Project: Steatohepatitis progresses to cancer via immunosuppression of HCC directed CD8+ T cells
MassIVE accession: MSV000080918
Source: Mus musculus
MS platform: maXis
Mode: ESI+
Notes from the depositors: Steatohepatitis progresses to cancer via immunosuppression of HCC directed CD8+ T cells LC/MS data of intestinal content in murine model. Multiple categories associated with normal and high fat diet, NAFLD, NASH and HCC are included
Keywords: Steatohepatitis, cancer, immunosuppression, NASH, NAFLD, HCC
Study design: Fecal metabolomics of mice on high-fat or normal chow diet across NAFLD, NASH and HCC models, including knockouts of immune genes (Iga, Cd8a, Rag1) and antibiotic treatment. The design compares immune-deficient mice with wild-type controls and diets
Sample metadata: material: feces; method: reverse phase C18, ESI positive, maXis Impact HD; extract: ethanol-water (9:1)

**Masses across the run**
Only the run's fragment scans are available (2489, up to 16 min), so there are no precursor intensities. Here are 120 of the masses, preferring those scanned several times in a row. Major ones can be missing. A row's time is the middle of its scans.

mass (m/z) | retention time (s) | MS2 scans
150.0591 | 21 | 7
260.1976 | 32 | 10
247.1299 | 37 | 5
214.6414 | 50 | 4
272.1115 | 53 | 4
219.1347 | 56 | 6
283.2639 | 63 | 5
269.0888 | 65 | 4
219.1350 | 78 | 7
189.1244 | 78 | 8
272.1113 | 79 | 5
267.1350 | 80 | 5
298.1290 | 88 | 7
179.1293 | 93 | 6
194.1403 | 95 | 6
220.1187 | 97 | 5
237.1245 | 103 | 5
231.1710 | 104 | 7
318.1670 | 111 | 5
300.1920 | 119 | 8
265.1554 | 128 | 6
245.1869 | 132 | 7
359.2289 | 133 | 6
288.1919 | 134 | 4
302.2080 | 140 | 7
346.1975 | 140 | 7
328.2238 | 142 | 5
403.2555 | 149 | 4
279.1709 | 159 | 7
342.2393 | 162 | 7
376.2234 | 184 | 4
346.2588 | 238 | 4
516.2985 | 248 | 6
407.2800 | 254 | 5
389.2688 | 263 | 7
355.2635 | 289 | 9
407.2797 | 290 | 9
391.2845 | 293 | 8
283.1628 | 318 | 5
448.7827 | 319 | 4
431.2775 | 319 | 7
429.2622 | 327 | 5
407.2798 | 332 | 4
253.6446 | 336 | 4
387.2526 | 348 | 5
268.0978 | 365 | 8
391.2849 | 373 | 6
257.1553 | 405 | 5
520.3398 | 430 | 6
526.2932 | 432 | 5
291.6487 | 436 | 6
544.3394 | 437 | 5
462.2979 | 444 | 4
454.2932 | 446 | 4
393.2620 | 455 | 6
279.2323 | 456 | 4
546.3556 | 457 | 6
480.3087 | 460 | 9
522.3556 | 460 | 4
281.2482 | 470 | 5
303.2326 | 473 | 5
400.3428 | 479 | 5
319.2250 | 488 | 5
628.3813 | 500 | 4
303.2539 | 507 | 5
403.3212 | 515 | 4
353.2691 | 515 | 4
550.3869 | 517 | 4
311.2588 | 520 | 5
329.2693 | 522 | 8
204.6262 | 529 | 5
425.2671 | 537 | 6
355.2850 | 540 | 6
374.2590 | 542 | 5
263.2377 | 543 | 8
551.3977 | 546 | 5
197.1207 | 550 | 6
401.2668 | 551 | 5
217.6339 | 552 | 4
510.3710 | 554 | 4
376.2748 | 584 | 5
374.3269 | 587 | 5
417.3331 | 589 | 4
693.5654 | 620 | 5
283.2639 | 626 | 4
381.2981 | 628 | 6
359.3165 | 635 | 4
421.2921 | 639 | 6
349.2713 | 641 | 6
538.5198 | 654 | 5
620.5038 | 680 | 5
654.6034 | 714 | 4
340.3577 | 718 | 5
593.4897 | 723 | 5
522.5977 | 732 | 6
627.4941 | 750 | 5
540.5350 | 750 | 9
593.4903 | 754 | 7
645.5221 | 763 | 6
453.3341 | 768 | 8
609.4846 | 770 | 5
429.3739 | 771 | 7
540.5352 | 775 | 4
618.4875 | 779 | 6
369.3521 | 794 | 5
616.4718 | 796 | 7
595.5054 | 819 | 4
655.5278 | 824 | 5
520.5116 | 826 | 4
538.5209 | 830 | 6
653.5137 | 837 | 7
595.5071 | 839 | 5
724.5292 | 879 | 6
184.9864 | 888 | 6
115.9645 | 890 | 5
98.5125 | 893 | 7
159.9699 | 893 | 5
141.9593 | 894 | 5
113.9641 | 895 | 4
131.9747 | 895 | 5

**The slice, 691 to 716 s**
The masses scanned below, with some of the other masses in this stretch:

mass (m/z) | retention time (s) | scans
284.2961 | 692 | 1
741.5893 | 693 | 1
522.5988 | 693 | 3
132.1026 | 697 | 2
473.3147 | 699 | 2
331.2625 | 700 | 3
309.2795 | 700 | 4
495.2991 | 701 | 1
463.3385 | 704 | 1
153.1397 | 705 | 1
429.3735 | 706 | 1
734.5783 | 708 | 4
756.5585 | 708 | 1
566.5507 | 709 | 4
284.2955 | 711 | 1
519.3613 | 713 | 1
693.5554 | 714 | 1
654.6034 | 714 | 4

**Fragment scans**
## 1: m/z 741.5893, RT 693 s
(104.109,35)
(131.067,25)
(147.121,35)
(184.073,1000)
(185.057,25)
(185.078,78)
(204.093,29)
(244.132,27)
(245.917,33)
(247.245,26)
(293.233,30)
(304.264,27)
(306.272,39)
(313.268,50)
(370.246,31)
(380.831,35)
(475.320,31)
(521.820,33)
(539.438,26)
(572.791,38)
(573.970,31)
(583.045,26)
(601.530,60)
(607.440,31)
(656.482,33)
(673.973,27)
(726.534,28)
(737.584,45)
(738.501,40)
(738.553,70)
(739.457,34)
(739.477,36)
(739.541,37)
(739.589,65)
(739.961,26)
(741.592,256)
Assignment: Best ion formula, uncertain: C42H82N2O6P+.

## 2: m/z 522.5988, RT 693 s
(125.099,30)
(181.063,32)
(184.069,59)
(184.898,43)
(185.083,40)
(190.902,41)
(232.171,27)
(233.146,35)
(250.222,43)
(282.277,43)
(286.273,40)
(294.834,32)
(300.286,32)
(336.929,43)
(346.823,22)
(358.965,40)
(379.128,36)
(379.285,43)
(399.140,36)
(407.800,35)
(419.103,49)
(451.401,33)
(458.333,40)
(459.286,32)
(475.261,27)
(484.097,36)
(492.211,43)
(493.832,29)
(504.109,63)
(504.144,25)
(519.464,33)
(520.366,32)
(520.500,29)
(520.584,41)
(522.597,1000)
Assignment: Best ion formula, uncertain: C36H76N+.

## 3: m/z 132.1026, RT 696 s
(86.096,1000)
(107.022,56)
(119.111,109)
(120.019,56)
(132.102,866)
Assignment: Likely formula C6H13NO2 ([M+H]+, ion C6H14NO2+).

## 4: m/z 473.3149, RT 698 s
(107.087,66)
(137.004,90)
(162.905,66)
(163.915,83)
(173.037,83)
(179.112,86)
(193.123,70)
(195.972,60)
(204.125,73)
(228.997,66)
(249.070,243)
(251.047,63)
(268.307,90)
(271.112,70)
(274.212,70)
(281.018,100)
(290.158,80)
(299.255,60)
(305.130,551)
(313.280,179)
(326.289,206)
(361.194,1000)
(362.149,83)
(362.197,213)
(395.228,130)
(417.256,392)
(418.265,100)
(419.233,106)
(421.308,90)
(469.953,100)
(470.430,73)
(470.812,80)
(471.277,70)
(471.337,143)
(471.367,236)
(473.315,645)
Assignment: Likely formula C29H45O3P ([M+H]+, ion C29H46O3P+). A better scan would help confirm this.
Ranked candidates for C29H45O3P [M+H]+:
  CC(C)(C)c1ccc(OP(C)(=O)Oc2ccc(C(C)(C)C)cc2C(C)(C)C)c(C(C)(C)C)c1 18%
  bis(2,4-ditert-butylphenyl) methyl phosphite, COP(Oc1ccc(C(C)(C)C)cc1C(C)(C)C)Oc1ccc(C(C)(C)C)cc1C(C)(C)C 10%
  Cc1cc(C(C)(C)C)c(OP(O)Oc2ccc(C(C)(C)C)cc2C(C)(C)C)c(C(C)(C)C)c1 8%
  other 64%

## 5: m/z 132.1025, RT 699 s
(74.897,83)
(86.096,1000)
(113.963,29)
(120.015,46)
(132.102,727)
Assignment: Likely formula C6H13NO2 ([M+H]+, ion C6H14NO2+). Class: Carboxylic acids and derivatives.

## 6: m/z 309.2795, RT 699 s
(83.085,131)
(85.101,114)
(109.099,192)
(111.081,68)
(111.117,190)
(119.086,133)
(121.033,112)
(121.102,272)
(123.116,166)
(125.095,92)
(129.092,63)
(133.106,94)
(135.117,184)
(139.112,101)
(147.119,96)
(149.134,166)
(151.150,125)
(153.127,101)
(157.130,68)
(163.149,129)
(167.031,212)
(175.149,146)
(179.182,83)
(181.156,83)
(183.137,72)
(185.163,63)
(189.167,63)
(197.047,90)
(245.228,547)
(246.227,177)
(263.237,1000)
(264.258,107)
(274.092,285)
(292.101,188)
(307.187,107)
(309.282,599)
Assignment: Mass differences fit C2H6O to 263.237. Likely the lipid FA 18:2 ethyl ester (C20H36O2, [M+H]+).

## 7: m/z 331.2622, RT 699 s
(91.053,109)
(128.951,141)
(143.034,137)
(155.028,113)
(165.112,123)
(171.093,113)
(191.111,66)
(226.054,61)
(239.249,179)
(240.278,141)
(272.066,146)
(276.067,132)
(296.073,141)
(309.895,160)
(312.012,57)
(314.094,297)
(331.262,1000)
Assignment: Appears at about the same time as scan 6, and together they fit one molecule, C20H36O2, as [M+H]+ there and [M+Na]+ here. So this ion is probably C20H36NaO2+.

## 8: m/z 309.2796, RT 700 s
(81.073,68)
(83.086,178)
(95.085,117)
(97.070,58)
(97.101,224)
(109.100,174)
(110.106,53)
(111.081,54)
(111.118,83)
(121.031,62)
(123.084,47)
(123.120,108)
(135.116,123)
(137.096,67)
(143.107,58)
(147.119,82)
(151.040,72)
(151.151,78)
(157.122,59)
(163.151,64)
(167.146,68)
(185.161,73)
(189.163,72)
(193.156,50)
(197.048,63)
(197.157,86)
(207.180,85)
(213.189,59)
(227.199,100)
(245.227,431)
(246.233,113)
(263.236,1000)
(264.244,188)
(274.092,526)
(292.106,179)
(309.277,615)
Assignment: A weak lead: FA 18:2 ethyl ester, C20H36O2, [M+H]+.

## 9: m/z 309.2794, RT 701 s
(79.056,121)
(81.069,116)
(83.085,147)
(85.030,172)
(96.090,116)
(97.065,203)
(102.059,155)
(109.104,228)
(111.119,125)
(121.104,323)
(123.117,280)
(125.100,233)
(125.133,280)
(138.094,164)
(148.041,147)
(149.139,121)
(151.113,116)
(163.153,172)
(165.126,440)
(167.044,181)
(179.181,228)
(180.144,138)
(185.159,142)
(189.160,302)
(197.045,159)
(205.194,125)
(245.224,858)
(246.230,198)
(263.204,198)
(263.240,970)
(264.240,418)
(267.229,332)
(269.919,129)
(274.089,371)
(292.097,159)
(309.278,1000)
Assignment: A weak lead: FA 18:2 ethyl ester, C20H36O2, [M+H]+. Much of the strong signal is not assigned to this ion.

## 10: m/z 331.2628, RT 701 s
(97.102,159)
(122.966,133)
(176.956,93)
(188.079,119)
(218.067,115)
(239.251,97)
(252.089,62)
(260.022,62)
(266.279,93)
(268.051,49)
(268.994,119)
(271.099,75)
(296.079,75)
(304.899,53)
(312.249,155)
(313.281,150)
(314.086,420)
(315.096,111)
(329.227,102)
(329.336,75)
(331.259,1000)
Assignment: Elutes with scan 6, and together they fit one molecule, C20H36O2, as [M+H]+ there and [M+Na]+ here. The ion is then C20H36NaO2+.

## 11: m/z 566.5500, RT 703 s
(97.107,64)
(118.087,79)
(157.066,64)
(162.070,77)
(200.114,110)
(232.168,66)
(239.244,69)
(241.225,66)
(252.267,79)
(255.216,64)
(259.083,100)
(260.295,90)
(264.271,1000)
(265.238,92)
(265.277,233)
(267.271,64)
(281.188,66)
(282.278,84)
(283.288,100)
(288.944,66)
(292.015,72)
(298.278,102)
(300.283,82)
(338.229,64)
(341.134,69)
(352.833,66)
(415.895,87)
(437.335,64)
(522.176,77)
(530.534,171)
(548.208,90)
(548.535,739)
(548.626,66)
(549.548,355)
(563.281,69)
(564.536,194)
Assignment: Fragments are those of a ceramide. Mass fits Cer 18:1;O2/18:0, C36H71NO3, as [M+H]+. Double-bond positions are not determined.

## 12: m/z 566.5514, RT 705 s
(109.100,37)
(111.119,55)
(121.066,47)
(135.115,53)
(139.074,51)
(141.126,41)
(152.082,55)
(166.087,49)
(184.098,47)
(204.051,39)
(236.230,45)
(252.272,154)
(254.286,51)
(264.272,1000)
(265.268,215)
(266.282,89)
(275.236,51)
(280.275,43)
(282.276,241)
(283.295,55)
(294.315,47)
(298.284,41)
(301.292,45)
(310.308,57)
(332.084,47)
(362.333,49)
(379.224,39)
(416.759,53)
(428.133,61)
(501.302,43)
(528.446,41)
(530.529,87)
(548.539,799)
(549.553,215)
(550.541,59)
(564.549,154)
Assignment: Mass differences fit H2O to 548.539. Ion formula C36H72NO3+; adduct and structure open. A better scan would help confirm this. Much of the strong signal is not assigned to this ion.

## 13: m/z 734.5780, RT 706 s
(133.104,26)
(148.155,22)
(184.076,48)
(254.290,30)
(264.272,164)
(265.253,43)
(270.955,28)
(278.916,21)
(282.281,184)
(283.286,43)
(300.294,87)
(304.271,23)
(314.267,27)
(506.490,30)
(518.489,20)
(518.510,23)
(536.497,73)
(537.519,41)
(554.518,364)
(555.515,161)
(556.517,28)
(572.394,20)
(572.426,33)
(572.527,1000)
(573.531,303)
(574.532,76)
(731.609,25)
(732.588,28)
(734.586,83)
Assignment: Likely formula C40H79NO10 ([M+H]+, ion C40H80NO10+). Class: Sphingolipids.

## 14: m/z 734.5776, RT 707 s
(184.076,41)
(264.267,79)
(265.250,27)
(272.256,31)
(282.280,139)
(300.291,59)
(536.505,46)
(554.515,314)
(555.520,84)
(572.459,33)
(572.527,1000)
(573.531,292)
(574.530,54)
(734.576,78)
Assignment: Likely formula C40H79NO10 ([M+H]+, ion C40H80NO10+). Class: Sphingolipids.

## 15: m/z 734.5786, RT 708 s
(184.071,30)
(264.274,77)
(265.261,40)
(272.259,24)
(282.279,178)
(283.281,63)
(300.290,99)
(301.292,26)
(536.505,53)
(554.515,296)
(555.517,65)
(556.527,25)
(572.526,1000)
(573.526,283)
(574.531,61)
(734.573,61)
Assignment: Likely formula C40H79NO10 ([M+H]+, ion C40H80NO10+).

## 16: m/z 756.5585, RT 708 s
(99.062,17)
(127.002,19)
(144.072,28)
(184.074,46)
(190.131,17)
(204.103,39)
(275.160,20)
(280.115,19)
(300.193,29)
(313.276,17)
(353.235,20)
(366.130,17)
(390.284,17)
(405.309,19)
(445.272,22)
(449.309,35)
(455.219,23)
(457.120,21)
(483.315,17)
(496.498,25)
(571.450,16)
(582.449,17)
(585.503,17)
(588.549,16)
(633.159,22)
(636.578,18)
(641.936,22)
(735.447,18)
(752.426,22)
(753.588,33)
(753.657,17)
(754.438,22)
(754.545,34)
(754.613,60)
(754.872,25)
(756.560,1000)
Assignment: Comes out with scan 13, and together they fit one molecule, C40H79NO10, as [M+H]+ there and [M+Na]+ here. Going by this scan only: Lipid: PC 34:3 (C42H78NO8P, [M+H]+). Only the total of carbons and double bonds is known.

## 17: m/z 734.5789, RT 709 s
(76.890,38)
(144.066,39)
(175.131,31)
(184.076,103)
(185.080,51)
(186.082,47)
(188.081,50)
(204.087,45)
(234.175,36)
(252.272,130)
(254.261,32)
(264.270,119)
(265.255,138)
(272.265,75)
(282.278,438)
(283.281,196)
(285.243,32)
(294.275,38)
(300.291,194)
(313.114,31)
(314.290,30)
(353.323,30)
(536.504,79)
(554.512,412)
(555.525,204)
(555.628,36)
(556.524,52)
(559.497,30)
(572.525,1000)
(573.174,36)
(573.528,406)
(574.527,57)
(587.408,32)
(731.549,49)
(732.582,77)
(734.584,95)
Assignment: Likely formula C40H79NO10 ([M+H]+, ion C40H80NO10+).

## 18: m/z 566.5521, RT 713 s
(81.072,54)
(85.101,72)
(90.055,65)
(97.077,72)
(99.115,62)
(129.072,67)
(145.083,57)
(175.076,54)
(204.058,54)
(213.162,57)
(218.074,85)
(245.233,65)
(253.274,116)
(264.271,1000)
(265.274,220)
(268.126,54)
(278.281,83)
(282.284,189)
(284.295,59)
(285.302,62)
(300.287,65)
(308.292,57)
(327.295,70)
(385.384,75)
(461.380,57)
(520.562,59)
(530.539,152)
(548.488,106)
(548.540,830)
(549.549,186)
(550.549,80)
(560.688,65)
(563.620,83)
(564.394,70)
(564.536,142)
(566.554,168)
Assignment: Mass differences fit H2O to 548.540. A weak lead: Cer 36:1;O2, C36H71NO3, [M+H]+.

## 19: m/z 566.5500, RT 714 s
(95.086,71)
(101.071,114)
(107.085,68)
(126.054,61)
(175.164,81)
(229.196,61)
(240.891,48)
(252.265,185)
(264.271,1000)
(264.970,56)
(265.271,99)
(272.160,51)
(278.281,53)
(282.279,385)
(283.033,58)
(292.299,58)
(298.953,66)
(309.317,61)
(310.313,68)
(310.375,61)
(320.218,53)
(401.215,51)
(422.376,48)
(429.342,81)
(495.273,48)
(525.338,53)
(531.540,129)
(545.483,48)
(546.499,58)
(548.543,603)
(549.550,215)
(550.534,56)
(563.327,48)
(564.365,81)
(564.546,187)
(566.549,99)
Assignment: ceramide; Cer 18:1;O2/18:0; C36H71NO3; [M+H]+. Double-bond positions are not determined.

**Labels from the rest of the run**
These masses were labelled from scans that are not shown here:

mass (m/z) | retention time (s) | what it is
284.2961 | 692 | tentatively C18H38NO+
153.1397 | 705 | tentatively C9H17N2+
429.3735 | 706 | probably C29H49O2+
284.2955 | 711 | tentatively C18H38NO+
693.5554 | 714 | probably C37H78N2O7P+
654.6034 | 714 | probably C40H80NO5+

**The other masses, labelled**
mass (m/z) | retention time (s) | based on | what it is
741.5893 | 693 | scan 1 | tentatively C42H82N2O6P+
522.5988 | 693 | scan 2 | tentatively C36H76N+
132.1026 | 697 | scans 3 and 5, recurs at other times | probably C6H13NO2 [M+H]+ (perhaps background, or a peak's tail)
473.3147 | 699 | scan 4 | probably C29H45O3P [M+H]+
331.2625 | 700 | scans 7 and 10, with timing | probably [M+Na]+ of the molecule that gives 309.2795 (likely FA 18:2 ethyl ester)
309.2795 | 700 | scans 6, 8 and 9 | likely FA 18:2 ethyl ester, C20H36O2 [M+H]+
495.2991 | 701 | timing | probably [M+Na]+ of the molecule that gives 473.3147 (C29H45O3P)
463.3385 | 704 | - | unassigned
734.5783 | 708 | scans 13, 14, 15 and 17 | probably C40H79NO10 [M+H]+
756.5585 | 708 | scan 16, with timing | PC 34:3, C42H78NO8P [M+H]+, though it may just be [M+Na]+ of the molecule that gives 734.5783 (C40H79NO10)
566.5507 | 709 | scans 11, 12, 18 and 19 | Cer 18:1;O2/18:0, C36H71NO3 [M+H]+
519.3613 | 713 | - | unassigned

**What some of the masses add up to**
- At 699 s, 2 masses probably come from one molecule, C29H45O3P: 473.3147 [M+H]+ and 495.2991 [M+Na]+.
- At 700 s, 2 masses probably come from one molecule, likely FA 18:2 ethyl ester (C20H36O2): 309.2795 [M+H]+ and 331.2625 [M+Na]+.